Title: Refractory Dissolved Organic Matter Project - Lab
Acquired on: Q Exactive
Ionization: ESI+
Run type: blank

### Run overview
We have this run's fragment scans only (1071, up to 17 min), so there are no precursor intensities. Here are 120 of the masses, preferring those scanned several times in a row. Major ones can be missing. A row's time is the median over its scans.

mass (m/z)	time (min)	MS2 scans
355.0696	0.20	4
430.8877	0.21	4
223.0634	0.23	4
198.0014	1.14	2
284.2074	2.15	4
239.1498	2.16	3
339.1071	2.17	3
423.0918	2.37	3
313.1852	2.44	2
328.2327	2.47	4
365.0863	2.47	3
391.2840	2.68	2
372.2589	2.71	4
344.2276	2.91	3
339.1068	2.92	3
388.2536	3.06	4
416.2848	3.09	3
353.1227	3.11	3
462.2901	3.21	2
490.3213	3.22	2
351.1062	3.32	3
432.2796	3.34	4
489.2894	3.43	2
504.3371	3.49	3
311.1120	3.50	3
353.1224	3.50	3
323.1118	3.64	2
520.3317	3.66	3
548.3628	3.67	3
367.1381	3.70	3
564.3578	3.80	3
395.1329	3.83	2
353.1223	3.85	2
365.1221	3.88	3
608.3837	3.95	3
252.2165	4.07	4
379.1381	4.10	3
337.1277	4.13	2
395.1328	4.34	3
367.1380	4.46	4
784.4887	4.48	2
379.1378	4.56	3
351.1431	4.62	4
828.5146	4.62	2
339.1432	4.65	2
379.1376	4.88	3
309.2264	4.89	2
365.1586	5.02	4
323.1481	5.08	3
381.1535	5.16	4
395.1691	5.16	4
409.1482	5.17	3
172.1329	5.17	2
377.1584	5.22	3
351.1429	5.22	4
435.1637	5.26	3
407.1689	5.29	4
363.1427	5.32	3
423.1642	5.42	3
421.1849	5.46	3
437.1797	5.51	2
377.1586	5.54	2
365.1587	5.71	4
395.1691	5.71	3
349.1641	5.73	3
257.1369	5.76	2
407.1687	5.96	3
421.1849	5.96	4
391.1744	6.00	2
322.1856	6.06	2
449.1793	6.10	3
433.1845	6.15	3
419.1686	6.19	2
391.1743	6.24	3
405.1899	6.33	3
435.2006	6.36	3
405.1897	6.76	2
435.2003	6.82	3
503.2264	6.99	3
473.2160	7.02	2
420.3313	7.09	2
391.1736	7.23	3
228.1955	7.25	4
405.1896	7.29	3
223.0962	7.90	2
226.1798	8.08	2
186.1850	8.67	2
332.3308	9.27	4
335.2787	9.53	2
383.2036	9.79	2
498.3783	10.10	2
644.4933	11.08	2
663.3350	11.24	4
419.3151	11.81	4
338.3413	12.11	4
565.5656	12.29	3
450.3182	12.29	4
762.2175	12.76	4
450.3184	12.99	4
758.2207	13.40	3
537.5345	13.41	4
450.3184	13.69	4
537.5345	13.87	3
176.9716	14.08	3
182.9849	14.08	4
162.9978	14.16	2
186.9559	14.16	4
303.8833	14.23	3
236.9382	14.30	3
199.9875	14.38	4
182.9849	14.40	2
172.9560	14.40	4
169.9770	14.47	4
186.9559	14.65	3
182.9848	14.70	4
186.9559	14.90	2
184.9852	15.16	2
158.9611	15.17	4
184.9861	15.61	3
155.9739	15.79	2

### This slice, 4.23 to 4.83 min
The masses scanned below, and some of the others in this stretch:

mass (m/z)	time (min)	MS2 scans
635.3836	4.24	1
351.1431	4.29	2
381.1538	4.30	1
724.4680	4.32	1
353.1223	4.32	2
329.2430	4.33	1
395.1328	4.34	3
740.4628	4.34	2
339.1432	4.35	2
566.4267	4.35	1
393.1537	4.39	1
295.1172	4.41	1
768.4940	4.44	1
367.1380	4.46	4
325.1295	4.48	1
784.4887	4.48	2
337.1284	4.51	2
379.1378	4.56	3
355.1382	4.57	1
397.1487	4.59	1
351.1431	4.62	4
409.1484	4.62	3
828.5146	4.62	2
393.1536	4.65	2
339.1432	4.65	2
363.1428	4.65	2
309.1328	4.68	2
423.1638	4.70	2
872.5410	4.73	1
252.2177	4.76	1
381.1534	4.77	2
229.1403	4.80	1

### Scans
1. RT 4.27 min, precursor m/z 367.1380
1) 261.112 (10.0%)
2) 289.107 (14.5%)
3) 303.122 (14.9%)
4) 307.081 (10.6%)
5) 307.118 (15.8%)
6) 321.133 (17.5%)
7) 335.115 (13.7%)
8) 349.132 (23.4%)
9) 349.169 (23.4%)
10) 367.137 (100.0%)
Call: Composition C18H23O8+; not identified further. Estimated probability 0.91.
Peaks:
  367.137: C18H23O8+ precursor
  321.133: C17H21O6+
  307.081: C15H15O7+
  303.122: C17H19O5+
  289.107: C16H17O5+
  261.112: C15H17O4+
Ranked candidates for C18H22O8 [M+H]+:
  Perenniporide c, CCc1c(OC)cc2c(c1O)C(=O)CC1(OC)OC(C(=O)OC)CC21O, p=0.19
  Perenniporide b, CCc1c(OC)cc2c(c1O)C(=O)C=C(OC)C2(O)CC(O)C(=O)OC, p=0.06
  other, p=0.75

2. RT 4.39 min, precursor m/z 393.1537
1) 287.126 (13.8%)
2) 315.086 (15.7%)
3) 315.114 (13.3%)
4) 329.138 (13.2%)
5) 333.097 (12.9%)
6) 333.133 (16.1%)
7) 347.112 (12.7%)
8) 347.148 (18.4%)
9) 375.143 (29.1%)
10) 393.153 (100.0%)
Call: Ion C20H25O8+, likely [M+H]+ of C20H24O8; structure open.

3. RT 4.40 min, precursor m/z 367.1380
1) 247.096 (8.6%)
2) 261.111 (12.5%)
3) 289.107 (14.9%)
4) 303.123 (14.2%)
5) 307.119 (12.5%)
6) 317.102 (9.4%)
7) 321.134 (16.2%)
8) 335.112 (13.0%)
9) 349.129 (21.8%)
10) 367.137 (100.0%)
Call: Ion C18H23O8+, likely [M+H]+ of C18H22O8; structure open.

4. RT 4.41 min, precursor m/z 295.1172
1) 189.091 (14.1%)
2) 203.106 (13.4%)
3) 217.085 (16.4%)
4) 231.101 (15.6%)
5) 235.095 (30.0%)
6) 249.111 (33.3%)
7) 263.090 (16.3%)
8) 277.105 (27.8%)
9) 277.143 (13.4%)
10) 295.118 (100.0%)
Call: Ion C15H19O6+, likely [M+H]+ of C15H18O6; structure open. Estimated probability 0.84.
Peaks:
  295.118: C15H19O6+ precursor
  277.105: C15H17O5+
  263.090: C14H15O5+
  249.111: C14H17O4+
  235.095: C13H15O4+
  231.101: C14H15O3+
  217.085: C13H13O3+
  203.106: C13H15O2+
  189.091: C12H13O2+

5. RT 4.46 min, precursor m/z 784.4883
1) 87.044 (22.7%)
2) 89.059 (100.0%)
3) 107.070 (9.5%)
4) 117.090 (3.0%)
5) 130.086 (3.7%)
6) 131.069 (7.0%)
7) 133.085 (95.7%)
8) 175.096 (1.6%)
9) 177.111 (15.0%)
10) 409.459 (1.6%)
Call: Likely HO-PEG17-OH, OCCOCCOCCOCCOCCOCCOCCOCCOCCOCCOCCOCCOCCOCCOCCOCCOCCO (C34H70O18, [M+NH4]+). Estimated probability 0.87.
Peaks:
  177.111: C8H17O4+ (*CCOCCOCCOCCO)
  133.085: C6H13O3+ (*CCOCCOCCO)
  131.069: C6H11O3+
  107.070: C4H11O3+ (*OCCOCCO)
  89.059: C4H9O2+ (*CCOCCO)
  87.044: C4H7O2+
Ranked candidates for C34H70O18 [M+NH4]+:
  HO-PEG17-OH, OCCOCCOCCOCCOCCOCCOCCOCCOCCOCCOCCOCCOCCOCCOCCOCCOCCO, p=0.87
  other, p=0.13

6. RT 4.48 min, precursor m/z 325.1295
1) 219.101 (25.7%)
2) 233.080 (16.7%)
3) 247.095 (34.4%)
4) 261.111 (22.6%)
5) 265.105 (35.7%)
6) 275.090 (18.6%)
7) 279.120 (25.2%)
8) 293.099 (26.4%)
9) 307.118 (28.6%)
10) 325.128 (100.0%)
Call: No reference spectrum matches. No confident formula. Precursor loses H2O to 307.118.

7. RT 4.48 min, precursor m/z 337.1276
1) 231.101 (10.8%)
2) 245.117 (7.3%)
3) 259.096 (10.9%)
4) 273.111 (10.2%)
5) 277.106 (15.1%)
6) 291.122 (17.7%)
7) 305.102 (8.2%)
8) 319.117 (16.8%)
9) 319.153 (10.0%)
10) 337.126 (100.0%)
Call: Composition C17H21O7+; not identified further. Estimated probability 0.99.
Peaks:
  337.126: C17H21O7+ precursor
  319.117: C17H19O6+
  291.122: C16H19O5+
  277.106: C15H17O5+
  273.111: C16H17O4+
  259.096: C15H15O4+
  245.117: C15H17O3+
  231.101: C14H15O3+

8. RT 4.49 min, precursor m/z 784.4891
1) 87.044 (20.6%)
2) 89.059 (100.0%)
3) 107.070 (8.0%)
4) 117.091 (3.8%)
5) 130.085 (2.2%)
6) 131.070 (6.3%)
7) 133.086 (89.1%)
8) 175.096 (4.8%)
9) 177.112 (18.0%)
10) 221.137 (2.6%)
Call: Likely HO-PEG17-OH, OCCOCCOCCOCCOCCOCCOCCOCCOCCOCCOCCOCCOCCOCCOCCOCCOCCO (C34H70O18, [M+NH4]+). Estimated probability 0.87. Likely class: Organooxygen compounds.
Peaks:
  177.112: C8H17O4+ (*CCOCCOCCOCCO)
  175.096: C8H15O4+
  133.086: C6H13O3+ (*CCOCCOCCO)
  131.070: C6H11O3+
  107.070: C4H11O3+ (*OCCOCCO)
  89.059: C4H9O2+ (*CCOCCO)
  87.044: C4H7O2+
Ranked candidates for C34H70O18 [M+NH4]+:
  HO-PEG17-OH, OCCOCCOCCOCCOCCOCCOCCOCCOCCOCCOCCOCCOCCOCCOCCOCCOCCO, p=0.87
  other, p=0.13

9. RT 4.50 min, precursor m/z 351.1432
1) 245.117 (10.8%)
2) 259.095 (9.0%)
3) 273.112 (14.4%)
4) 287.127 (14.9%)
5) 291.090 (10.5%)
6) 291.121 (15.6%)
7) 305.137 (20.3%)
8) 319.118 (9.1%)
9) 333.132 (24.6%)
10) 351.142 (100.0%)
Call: Ion C18H23O7+, likely [M+H]+ of C18H22O7; structure open. Estimated probability 0.90.
Peaks:
  351.142: C18H23O7+ precursor
  333.132: C18H21O6+
  305.137: C17H21O5+
  291.121: C16H19O5+
  287.127: C17H19O4+
  273.112: C16H17O4+
  259.095: C15H15O4+
  245.117: C15H17O3+

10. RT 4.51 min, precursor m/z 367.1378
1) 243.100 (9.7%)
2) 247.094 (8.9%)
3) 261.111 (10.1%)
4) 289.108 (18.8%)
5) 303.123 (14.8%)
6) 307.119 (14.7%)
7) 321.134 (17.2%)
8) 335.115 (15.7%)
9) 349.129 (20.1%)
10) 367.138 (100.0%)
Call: Ion C18H23O8+, likely [M+H]+ of C18H22O8; structure open.

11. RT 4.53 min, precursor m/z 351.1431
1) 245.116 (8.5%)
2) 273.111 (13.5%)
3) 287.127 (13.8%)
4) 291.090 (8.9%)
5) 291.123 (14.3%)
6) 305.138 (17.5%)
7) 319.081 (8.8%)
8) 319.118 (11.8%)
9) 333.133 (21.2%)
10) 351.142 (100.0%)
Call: Composition C18H23O7+; not identified further.

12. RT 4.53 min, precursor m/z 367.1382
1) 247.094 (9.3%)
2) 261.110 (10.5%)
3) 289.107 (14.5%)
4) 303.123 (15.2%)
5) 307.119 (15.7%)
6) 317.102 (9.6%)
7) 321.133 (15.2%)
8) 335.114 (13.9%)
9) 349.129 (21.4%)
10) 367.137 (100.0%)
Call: Ion formula probably C18H23O8+.

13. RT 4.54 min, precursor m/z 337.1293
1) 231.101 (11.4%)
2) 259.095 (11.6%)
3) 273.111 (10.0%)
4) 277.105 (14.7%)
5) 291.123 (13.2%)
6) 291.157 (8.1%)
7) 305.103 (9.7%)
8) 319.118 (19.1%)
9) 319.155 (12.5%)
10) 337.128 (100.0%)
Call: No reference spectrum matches. No confident formula. Precursor loses H2O to 319.118, CH4O to 305.103, CH2O2 to 291.123.

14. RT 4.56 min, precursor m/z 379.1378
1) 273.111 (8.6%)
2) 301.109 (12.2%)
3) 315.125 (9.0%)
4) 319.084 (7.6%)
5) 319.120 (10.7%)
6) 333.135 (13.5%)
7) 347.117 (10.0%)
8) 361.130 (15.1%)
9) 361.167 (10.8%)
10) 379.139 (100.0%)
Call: Composition C19H23O8+; not identified further. This scan alone may not settle the call.

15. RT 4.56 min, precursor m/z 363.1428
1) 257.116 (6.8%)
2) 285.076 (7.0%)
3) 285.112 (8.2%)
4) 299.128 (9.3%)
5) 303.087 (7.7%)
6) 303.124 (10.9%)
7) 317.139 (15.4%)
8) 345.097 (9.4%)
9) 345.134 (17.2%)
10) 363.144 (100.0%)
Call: Ion formula probably C19H23O7+.

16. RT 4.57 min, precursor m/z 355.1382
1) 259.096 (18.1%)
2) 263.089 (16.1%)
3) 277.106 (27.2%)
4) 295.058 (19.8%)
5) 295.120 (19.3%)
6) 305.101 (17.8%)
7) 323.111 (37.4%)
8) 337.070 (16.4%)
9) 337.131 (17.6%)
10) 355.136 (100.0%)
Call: Composition C17H23O8+; not identified further.

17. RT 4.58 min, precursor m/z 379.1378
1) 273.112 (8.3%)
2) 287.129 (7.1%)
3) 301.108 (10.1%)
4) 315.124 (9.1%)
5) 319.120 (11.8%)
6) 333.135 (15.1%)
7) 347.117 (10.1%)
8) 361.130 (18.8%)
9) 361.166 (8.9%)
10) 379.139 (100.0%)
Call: Composition C19H23O8+; not identified further. This scan alone may not settle the call.

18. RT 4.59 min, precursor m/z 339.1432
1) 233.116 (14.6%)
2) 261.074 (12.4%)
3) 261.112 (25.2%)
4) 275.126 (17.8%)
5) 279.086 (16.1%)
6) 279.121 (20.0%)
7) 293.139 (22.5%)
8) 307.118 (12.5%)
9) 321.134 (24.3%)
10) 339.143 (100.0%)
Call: Ion C17H23O7+, likely [M+H]+ of C17H22O7; structure open. Estimated probability 0.84.
Peaks:
  339.143: C17H23O7+ precursor
  279.121: C15H19O5+
  279.086: C14H15O6+
  275.126: C16H19O4+
  261.112: C15H17O4+
  261.074: C14H13O5+
  233.116: C14H17O3+

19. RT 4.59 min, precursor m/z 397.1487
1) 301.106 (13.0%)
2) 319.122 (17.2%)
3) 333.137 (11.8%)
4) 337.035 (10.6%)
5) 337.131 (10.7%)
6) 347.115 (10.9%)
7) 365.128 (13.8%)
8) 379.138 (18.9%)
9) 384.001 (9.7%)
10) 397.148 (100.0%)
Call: Ion formula probably C19H25O9+.

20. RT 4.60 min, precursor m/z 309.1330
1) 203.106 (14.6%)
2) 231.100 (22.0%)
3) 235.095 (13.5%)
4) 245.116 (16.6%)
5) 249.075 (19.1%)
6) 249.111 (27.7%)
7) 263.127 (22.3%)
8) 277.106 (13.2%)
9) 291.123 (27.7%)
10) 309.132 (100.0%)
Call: Ion C16H21O6+, likely [M+H]+ of C16H20O6; structure open. Estimated probability 0.77.
Peaks:
  309.132: C16H21O6+ precursor
  277.106: C15H17O5+
  263.127: C15H19O4+
  249.111: C14H17O4+
  249.075: C13H13O5+
  245.116: C15H17O3+
  235.095: C13H15O4+
  231.100: C14H15O3+
  203.106: C13H15O2+

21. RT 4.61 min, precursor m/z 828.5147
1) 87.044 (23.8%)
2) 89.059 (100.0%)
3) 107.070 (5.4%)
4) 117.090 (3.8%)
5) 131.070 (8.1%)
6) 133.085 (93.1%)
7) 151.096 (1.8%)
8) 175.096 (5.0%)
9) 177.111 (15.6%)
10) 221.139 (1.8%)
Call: Tentatively OCCOCCOCCOCCOCCOCCOCCOCCOCCOCCOCCOCCOCCOCCOCCOCCOCCOCCO (C36H74O19, [M+NH4]+). Estimated probability 0.70. Likely class: Organooxygen compounds.
Peaks:
  177.111: C8H17O4+
  175.096: C8H15O4+
  133.085: C6H13O3+
  131.070: C6H11O3+
  107.070: C4H11O3+
  89.059: C4H9O2+
  87.044: C4H7O2+
Ranked candidates for C36H74O19 [M+NH4]+:
  OCCOCCOCCOCCOCCOCCOCCOCCOCCOCCOCCOCCOCCOCCOCCOCCOCCOCCO, p=0.70
  other, p=0.30

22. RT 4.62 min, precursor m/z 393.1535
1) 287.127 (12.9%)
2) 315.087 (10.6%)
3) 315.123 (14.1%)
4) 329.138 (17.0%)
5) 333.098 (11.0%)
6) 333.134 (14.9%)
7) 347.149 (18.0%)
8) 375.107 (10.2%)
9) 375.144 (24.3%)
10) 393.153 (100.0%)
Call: Ion formula probably C20H25O8+.

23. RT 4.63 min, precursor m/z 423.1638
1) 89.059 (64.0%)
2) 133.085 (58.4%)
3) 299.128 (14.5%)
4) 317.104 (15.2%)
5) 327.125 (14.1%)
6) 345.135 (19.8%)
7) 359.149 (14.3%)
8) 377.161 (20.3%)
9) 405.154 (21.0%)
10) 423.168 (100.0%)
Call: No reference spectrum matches. No confident formula. By mass alone: 133.085 C6H13O3+, 89.059 C4H9O2+. Commonly read as 133.085 (polyethylene glycol unit), 89.059 (polyethylene glycol unit), though other structures fit.

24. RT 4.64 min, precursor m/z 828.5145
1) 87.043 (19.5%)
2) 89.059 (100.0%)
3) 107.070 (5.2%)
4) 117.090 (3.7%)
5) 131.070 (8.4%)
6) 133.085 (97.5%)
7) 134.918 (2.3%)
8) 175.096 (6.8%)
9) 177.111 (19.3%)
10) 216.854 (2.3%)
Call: Tentatively OCCOCCOCCOCCOCCOCCOCCOCCOCCOCCOCCOCCOCCOCCOCCOCCOCCOCCO (C36H74O19, [M+NH4]+). Estimated probability 0.69.
Peaks:
  177.111: C8H17O4+
  175.096: C8H15O4+
  133.085: C6H13O3+
  131.070: C6H11O3+
  107.070: C4H11O3+
  89.059: C4H9O2+
  87.043: C4H7O2+
Ranked candidates for C36H74O19 [M+NH4]+:
  OCCOCCOCCOCCOCCOCCOCCOCCOCCOCCOCCOCCOCCOCCOCCOCCOCCOCCO, p=0.69
  other, p=0.31

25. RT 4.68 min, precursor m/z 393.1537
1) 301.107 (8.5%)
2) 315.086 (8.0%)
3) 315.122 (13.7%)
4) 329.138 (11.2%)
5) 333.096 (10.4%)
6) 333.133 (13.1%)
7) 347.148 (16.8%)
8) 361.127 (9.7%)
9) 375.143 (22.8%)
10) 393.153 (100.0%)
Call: Ion formula probably C20H25O8+.

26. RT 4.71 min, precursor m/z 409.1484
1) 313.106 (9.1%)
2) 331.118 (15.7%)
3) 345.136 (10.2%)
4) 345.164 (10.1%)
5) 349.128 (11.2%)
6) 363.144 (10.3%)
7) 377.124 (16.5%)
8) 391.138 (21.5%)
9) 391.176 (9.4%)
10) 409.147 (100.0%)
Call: Ion C20H25O9+, likely [M+H]+ of C20H24O9; structure open.

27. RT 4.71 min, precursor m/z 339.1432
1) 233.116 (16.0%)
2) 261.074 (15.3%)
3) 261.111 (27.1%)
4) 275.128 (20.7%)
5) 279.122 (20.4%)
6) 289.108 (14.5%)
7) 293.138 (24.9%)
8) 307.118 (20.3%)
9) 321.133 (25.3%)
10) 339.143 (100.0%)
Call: Ion C17H23O7+, likely [M+H]+ of C17H22O7; structure open. Estimated probability 0.84.
Peaks:
  339.143: C17H23O7+ precursor
  279.122: C15H19O5+
  261.111: C15H17O4+
  261.074: C14H13O5+
  233.116: C14H17O3+

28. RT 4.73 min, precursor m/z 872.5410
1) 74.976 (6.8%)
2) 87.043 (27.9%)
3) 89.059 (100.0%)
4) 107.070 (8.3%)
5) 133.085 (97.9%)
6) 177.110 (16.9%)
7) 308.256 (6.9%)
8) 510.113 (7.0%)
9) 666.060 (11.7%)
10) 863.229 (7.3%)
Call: Likely OCCOCCOCCOCCOCCOCCOCCOCCOCCOCCOCCOCCOCCOCCOCCOCCOCCOCCOCCO (C38H78O20, [M+NH4]+). Estimated probability 0.72. Likely class: Organooxygen compounds.
Peaks:
  133.085: C6H13O3+ (*CCOCCOCCO)
  107.070: C4H11O3+ (*OCCOCCO)
  89.059: C4H9O2+ (*CCOCCO)
  87.043: C4H7O2+
Ranked candidates for C38H78O20 [M+NH4]+:
  OCCOCCOCCOCCOCCOCCOCCOCCOCCOCCOCCOCCOCCOCCOCCOCCOCCOCCOCCO, p=0.72
  other, p=0.28

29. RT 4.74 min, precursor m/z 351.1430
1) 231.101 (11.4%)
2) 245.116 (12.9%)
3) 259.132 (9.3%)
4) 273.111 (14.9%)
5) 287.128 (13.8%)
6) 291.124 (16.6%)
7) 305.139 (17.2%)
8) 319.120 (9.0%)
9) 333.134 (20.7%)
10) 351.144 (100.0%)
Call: Composition C18H23O7+; not identified further. This scan alone may not settle the call.

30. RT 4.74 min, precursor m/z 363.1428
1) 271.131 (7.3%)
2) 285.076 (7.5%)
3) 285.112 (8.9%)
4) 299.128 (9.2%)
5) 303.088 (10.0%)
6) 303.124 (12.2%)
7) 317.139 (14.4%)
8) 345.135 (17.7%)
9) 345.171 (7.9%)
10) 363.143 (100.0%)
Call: Composition C19H23O7+; not identified further. This ion alone may not settle the call.

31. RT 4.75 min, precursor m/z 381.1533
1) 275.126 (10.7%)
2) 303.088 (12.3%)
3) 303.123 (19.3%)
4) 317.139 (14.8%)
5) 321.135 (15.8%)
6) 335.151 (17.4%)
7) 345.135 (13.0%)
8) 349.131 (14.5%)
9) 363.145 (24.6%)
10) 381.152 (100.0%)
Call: Ion formula probably C19H25O8+.

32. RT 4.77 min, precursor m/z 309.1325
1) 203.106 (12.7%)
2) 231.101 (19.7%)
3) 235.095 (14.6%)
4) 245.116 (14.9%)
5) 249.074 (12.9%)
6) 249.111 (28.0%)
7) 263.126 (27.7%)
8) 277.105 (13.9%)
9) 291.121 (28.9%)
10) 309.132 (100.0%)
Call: Ion C16H21O6+, likely [M+H]+ of C16H20O6; structure open. This scan alone may not settle the call. Estimated probability 0.74.
Peaks:
  309.132: C16H21O6+ precursor
  291.121: C16H19O5+
  277.105: C15H17O5+
  263.126: C15H19O4+
  249.111: C14H17O4+
  249.074: C13H13O5+
  245.116: C15H17O3+
  235.095: C13H15O4+
  231.101: C14H15O3+
  203.106: C13H15O2+

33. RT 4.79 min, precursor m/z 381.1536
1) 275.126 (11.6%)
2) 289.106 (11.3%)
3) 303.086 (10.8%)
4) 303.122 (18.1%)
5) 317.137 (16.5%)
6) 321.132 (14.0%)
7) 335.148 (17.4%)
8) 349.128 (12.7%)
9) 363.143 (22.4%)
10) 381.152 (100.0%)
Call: Ion C19H25O8+, likely [M+H]+ of C19H24O8; structure open. Estimated probability 0.75.
Peaks:
  381.152: C19H25O8+ precursor
  363.143: C19H23O7+
  335.148: C18H23O6+
  321.132: C17H21O6+
  317.137: C18H21O5+
  303.122: C17H19O5+
  289.106: C16H17O5+
  275.126: C16H19O4+

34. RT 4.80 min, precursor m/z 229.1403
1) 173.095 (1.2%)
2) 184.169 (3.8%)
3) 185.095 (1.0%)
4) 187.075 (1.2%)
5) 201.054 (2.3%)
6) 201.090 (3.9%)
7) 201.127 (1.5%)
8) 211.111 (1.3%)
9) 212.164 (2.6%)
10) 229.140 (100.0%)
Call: Ion formula probably C10H22NaO4+. This ion alone may not settle the call.

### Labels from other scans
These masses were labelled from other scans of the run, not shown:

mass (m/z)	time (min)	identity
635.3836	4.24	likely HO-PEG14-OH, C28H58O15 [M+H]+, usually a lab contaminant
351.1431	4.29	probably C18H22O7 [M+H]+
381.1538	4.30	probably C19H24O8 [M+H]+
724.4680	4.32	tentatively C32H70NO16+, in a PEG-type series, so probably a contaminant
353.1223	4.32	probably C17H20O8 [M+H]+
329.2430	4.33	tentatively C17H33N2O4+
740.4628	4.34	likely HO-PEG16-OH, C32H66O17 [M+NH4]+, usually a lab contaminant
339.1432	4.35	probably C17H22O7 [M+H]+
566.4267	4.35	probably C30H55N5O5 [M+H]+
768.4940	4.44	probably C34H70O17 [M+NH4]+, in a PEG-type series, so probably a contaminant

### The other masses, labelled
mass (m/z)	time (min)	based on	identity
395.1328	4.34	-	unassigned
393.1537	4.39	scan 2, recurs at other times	probably C20H24O8 [M+H]+ (perhaps background, or a peak's tail)
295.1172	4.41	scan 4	probably C15H18O6 [M+H]+
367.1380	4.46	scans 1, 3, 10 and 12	probably C18H22O8 [M+H]+
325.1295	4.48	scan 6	unassigned
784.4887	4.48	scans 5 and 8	likely HO-PEG17-OH, C34H70O18 [M+NH4]+, usually a lab contaminant
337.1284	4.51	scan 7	C17H21O7+
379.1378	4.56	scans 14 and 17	probably C19H23O8+
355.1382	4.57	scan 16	probably C17H23O8+
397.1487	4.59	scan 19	tentatively C19H25O9+
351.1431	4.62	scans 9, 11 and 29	probably C18H22O7 [M+H]+
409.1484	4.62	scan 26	probably C20H24O9 [M+H]+
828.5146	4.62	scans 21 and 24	tentatively OCCOCCOCCOCCOCCOCCOCCOCCOCCOCCOCCOCCOCCOCCOCCOCCOCCOCCO, C36H74O19 [M+NH4]+, usually a lab contaminant
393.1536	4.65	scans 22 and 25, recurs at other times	tentatively C20H25O8+ (perhaps background, or a peak's tail)
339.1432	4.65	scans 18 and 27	probably C17H22O7 [M+H]+
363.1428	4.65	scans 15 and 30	tentatively C19H23O7+
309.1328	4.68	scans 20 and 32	probably C16H20O6 [M+H]+
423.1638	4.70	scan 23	unassigned
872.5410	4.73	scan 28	likely OCCOCCOCCOCCOCCOCCOCCOCCOCCOCCOCCOCCOCCOCCOCCOCCOCCOCCOCCO, C38H78O20 [M+NH4]+, usually a lab contaminant
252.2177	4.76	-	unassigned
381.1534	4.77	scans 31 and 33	probably C19H24O8 [M+H]+
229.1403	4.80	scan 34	tentatively C10H22NaO4+